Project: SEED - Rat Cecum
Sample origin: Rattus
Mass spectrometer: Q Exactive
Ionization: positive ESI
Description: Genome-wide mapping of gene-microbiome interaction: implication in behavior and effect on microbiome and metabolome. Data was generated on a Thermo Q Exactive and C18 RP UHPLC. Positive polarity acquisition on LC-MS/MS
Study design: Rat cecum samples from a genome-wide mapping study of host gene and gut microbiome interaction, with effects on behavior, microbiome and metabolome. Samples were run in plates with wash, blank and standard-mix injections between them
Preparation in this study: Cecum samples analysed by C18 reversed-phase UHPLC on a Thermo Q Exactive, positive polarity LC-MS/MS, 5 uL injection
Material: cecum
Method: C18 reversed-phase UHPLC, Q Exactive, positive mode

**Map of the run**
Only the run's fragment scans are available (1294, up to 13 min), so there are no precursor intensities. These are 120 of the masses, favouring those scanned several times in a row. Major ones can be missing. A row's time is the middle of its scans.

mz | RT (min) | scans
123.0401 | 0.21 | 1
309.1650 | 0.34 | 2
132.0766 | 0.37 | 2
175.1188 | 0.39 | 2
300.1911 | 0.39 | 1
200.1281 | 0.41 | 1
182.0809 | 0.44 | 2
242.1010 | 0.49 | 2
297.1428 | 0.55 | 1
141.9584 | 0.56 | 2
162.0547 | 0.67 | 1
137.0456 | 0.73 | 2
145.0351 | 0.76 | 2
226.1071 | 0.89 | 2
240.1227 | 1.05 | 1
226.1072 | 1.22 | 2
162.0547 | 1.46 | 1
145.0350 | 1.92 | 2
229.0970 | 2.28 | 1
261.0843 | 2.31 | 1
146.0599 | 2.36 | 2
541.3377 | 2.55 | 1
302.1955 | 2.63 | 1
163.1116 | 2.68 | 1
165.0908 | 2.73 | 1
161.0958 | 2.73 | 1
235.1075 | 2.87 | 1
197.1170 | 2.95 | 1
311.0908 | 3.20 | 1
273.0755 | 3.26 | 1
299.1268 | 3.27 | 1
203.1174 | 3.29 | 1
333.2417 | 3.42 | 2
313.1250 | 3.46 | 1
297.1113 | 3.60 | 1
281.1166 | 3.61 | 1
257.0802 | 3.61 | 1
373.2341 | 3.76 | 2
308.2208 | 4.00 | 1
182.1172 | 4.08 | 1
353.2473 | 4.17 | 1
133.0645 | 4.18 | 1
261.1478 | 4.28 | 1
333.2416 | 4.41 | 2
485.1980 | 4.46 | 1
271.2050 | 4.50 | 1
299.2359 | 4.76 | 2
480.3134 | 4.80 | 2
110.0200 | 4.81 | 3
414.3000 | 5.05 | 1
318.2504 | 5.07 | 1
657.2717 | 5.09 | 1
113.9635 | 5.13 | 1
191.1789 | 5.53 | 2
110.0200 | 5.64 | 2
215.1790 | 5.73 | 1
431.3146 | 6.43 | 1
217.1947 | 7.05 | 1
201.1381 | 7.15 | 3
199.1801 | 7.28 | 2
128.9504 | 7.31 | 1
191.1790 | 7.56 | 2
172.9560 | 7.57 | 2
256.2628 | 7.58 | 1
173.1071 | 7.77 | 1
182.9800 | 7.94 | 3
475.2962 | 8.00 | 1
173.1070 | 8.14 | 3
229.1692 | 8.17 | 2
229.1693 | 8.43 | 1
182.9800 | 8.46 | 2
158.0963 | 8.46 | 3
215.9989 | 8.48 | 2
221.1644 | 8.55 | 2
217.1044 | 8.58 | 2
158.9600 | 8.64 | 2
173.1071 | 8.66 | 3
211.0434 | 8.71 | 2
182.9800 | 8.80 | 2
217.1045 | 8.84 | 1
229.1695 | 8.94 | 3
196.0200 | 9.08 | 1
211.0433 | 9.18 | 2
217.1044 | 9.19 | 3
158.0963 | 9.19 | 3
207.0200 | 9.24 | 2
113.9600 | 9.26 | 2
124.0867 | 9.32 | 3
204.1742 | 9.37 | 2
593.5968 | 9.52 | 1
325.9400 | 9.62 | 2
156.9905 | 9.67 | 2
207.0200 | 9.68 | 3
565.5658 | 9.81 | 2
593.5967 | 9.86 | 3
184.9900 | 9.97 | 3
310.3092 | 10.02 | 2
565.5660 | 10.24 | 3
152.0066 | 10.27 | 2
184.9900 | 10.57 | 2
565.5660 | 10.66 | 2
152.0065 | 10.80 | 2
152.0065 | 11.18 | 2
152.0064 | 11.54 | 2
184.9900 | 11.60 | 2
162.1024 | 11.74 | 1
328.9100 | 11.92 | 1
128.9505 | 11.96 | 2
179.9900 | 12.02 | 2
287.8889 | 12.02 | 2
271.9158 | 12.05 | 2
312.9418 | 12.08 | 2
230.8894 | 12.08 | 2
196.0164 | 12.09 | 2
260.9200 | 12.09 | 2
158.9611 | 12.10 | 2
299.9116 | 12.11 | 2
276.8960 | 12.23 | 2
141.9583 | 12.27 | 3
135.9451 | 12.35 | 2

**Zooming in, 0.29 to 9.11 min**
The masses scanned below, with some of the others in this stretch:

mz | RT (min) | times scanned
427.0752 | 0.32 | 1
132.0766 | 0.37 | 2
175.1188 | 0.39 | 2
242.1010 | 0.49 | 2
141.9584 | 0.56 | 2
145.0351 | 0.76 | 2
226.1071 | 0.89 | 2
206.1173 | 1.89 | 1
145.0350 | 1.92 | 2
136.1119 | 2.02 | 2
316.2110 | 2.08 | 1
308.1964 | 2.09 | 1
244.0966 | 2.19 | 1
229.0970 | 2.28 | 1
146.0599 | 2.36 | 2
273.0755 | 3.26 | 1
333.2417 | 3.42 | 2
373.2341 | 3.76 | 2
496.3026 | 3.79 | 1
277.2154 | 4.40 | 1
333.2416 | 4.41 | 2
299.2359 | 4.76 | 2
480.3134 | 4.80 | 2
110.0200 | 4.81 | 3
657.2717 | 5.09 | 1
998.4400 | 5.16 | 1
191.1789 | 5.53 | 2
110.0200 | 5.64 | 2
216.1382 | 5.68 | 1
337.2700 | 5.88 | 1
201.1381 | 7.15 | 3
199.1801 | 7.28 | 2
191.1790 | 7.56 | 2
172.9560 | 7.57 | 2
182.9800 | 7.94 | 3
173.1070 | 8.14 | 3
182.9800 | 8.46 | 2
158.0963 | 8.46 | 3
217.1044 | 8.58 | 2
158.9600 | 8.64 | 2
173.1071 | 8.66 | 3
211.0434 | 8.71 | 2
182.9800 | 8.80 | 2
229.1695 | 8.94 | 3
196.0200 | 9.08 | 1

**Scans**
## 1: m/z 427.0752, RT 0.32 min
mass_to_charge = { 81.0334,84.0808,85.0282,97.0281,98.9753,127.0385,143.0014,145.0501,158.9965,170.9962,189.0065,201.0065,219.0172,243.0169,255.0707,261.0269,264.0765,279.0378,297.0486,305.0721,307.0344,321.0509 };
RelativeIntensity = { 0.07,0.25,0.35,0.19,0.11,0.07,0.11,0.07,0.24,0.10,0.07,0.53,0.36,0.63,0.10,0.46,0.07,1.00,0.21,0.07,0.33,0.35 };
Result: By mass alone: 127.0385 C6H7O3+, 97.0281 C5H5O2+, 85.0282 C4H5O2+, 84.0808 C5H10N+, 81.0334 C5H5O+. Often a marker: 84.0808 (lysine or pipecolate immonium); isomers are possible. Formula: undetermined. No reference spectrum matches.

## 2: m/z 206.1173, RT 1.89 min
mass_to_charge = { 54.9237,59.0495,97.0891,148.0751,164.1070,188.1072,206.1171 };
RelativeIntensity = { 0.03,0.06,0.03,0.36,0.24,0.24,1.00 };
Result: Ion C12H16NO2+, likely [M+H]+ of C12H15NO2; structure open. (p = 0.88).
Possible structures for C12H15NO2 [M+H]+ (probability): 4-(4-methoxyanilino)pent-3-en-2-one, COc1ccc(NC(C)=CC(C)=O)cc1 0.19; other 0.81
Annotated peaks: 59.0495 C3H7O+; 148.0751 C9H10NO+ (C3H6O lost); 164.1070 C10H14NO+ (C2H2O lost); 188.1072 C12H14NO+ (H2O lost); 206.1171 C12H16NO2+ (precursor)

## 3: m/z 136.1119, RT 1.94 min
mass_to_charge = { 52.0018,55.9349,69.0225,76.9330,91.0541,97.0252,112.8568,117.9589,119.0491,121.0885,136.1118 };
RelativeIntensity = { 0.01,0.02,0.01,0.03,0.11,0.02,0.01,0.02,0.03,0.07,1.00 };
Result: Ion formula C9H14N+; adduct and structure open. (p = 1.00).
Annotated peaks: 91.0541 C7H7+ (C2H7N lost); 121.0885 C8H11N+•; 136.1118 C9H14N+ (precursor)

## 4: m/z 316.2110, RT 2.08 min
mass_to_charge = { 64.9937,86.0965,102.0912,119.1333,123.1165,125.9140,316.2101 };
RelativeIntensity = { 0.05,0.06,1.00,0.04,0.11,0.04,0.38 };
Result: Ion C16H30NO5+, likely [M+H]+ of C16H29NO5; structure open. (p = 0.94).
Possible structures for C16H29NO5 [M+H]+ (probability): COC(=O)CCC(=O)OCCN1C(C)(C)CC(O)CC1(C)C 0.10; CC1(C)CC(OC(=O)CCCC(=O)O)CC(C)(C)N1CCO (in silico) 0.04; COC(=O)CCC(=O)OC1CC(C)(C)N(CCO)C(C)(C)C1 (in silico) 0.04; other 0.82
Annotated peaks: 86.0965 C5H12N+; 102.0912 C5H12NO+; 123.1165 C9H15+; 316.2101 C16H30NO5+ (precursor)

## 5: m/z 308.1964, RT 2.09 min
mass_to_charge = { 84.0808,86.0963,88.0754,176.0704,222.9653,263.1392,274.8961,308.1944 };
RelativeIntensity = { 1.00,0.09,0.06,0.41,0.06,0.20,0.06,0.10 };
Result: Ion formula C16H26N3O3+; adduct and structure open. (p = 0.98).
Annotated peaks: 84.0808 C5H10N+; 86.0963 C5H12N+; 88.0754 C4H10NO+; 176.0704 C10H10NO2+; 263.1392 C14H19N2O3+ (C2H7N lost); 308.1944 C16H26N3O3+ (precursor)

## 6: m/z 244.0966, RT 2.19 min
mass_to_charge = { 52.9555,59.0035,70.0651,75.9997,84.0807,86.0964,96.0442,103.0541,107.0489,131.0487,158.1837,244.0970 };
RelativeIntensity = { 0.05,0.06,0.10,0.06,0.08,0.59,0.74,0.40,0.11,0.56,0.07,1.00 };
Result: Tentative composition C14H14NO3+. (p = 0.56).
Possible structures for C14H14NO3 [M]+ (probability): 2-(3-hydroxypyridin-1-ium-1-yl)-3-phenylpropanoate, O=C(O)C(Cc1ccccc1)[n+]1cccc(O)c1 0.46; other 0.54
Annotated peaks: 70.0651 C4H8N+; 96.0442 C5H6NO+; 103.0541 C8H7+; 107.0489 C7H7O+; 131.0487 C9H7O+; 244.0970 C14H14NO3+ (precursor)

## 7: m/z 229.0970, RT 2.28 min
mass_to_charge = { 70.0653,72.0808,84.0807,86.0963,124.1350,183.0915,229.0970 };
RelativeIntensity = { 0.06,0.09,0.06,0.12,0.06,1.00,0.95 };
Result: Tentative composition C13H13N2O2+. (p = 0.76).
Possible structures for C13H12N2O2 [M+H]+ (probability): CC1=NC(C(=O)O)Cc2c1[nH]c1ccccc21 0.32; other 0.68
Annotated peaks: 70.0653 C4H8N+; 183.0915 C12H11N2+ (CH2O2 lost); 229.0970 C13H13N2O2+ (precursor)

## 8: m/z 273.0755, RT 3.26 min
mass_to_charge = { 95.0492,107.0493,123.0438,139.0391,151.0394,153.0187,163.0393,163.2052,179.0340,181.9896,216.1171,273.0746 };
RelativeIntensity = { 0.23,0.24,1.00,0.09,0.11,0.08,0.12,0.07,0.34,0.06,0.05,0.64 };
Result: Tentatively BIDD:ER0071, O=C1c2c(O)cc(O)cc2OCC1c1ccc(O)cc1 or a related isomer (C15H12O5, [M+H]+). (p = 0.52).
Possible structures for C15H12O5 [M+H]+ (probability): BIDD:ER0071, O=C1c2c(O)cc(O)cc2OCC1c1ccc(O)cc1 0.31; 6-Hydroxydihydrodaidzein, O=C1c2cc(O)c(O)cc2OCC1c1ccc(O)cc1 0.18; 8-Hydroxydihydrodaidzein, O=C1c2ccc(O)c(O)c2OCC1c1ccc(O)cc1 0.05; 7,8-dihydroxy-3-(4-hydroxyphenyl)-3,4-dihydrochromen-2-one, O=C1Oc2c(ccc(O)c2O)CC1c1ccc(O)cc1 0.04; other 0.42
Annotated peaks: 95.0492 C6H7O+; 107.0493 C7H7O+; 123.0438 C7H7O2+; 139.0391 C7H7O3+; 151.0394 C8H7O3+; 153.0187 C7H5O4+; 163.0393 C9H7O3+; 179.0340 C9H7O4+ (C6H6O lost); 273.0746 C15H13O5+ (precursor)

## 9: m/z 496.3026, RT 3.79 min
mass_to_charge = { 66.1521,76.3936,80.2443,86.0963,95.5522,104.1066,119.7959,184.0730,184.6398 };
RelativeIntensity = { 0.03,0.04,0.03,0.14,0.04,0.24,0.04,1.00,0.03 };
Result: Lipid PC 15:0 (C23H46NO8P, [M+H]+); chains and positions are not fixed. (p = 0.93).
Annotated peaks: 86.0963 C5H12N+; 104.1066 C5H14NO+; 184.0730 C5H15NO4P+

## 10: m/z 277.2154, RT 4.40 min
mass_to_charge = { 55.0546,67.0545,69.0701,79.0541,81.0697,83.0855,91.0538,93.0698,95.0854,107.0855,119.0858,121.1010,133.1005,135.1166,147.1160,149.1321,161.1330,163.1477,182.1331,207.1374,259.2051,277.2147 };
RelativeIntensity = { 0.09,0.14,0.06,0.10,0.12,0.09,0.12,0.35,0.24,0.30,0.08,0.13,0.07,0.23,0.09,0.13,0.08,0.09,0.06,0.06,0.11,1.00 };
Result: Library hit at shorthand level: FA 18:3;O | C18H30O3 | [M+H-H2O]+.
Annotated peaks: 55.0546 C4H7+; 67.0545 C5H7+; 69.0701 C5H9+; 79.0541 C6H7+; 81.0697 C6H9+; 83.0855 C6H11+; 91.0538 C7H7+; 93.0698 C7H9+; 95.0854 C7H11+; 107.0855 C8H11+; 119.0858 C9H11+; 121.1010 C9H13+; 133.1005 C10H13+; 135.1166 C10H15+; 147.1160 C11H15+; 149.1321 C11H17+; 161.1330 C12H17+; 163.1477 C12H19+; 259.2051 C18H27O+ (H2O lost); 277.2147 C18H29O2+ (precursor)

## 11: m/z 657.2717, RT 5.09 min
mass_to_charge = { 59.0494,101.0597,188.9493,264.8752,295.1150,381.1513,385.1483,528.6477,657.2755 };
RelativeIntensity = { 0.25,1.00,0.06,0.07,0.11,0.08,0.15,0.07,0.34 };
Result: By mass alone: 101.0597 C5H9O2+, 59.0494 C3H7O+. Formula: undetermined. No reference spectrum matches.

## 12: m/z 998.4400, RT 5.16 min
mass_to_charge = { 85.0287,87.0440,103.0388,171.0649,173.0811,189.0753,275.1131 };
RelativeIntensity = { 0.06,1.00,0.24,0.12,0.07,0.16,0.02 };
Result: By mass alone: 171.0649 C8H11O4+, 103.0388 C4H7O3+, 87.0440 C4H7O2+, 85.0287 C4H5O2+. Formula: undetermined. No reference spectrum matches.

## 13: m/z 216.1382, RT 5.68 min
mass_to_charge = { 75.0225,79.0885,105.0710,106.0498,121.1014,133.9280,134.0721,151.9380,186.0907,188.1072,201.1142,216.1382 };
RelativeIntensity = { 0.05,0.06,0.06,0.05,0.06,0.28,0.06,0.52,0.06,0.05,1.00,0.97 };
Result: Tentative composition C14H18NO+. (p = 0.74).
Annotated peaks: 121.1014 C9H13+ (C5H5NO lost); 186.0907 C12H12NO+ (C2H6 lost); 188.1072 C12H14NO+ (C2H4 lost); 201.1142 C13H15NO+•; 216.1382 C14H18NO+ (precursor)

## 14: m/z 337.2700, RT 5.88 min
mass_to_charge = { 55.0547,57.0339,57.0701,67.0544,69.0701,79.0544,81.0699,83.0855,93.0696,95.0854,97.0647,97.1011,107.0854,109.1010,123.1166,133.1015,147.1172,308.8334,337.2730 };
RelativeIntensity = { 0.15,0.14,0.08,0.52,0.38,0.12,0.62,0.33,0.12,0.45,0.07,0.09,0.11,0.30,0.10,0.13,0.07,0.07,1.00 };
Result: By mass alone: 133.1015 C10H13+, 123.1166 C9H15+, 109.1010 C8H13+, 107.0854 C8H11+, 97.1011 C7H13+, 97.0647 C6H9O+, 95.0854 C7H11+, 93.0696 C7H9+, 83.0855 C6H11+, 81.0699 C6H9+, 79.0544 C6H7+, 69.0701 C5H9+, 67.0544 C5H7+, 57.0701 C4H9+, 57.0339 C3H5O+, 55.0547 C4H7+. Formula candidates: C19H38NaO3+ 0.08. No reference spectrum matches.

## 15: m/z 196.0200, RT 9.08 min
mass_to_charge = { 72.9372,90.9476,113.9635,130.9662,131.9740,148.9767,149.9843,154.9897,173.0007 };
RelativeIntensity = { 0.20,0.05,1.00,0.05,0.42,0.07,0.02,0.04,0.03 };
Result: Reads as inorganic or metal-containing ion. (p = 0.80)

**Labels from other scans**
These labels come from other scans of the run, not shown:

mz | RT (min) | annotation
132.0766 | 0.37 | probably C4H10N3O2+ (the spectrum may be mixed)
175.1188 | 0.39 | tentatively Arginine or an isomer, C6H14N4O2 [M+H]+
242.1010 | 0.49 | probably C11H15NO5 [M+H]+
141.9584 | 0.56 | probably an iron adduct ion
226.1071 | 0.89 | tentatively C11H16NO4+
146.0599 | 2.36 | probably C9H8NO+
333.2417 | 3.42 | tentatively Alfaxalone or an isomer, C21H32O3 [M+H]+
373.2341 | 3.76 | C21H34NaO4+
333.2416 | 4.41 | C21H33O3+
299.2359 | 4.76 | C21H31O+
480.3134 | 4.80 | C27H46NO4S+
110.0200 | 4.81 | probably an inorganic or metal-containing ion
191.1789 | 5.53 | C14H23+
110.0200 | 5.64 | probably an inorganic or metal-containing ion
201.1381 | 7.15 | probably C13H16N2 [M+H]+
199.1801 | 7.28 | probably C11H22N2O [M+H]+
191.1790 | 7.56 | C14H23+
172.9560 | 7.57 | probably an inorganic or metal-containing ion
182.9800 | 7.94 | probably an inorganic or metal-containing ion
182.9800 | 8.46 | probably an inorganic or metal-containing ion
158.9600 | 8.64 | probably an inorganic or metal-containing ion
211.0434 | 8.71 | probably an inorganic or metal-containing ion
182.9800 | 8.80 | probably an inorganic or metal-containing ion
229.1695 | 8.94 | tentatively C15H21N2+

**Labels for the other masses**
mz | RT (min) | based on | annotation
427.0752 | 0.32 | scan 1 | not assigned
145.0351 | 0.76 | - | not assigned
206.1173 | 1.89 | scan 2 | probably C12H15NO2 [M+H]+
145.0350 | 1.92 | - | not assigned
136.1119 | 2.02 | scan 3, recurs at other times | C9H14N+ (perhaps background, or a peak's tail)
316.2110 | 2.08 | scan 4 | probably C16H29NO5 [M+H]+
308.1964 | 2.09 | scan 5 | C16H26N3O3+
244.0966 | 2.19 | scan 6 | tentatively C14H14NO3+
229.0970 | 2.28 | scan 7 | tentatively C13H13N2O2+
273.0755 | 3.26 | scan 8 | tentatively BIDD:ER0071 or an isomer, C15H12O5 [M+H]+
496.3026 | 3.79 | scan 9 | PC 15:0, C23H46NO8P [M+H]+
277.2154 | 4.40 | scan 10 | putatively FA 18:3;O, C18H30O3 [M+H-H2O]+
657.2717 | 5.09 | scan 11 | not assigned
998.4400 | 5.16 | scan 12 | not assigned
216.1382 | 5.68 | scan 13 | tentatively C14H18NO+
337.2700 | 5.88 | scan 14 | not assigned
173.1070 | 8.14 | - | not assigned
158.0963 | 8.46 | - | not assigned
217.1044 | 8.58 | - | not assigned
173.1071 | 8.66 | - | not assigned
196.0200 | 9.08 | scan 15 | probably an inorganic or metal-containing ion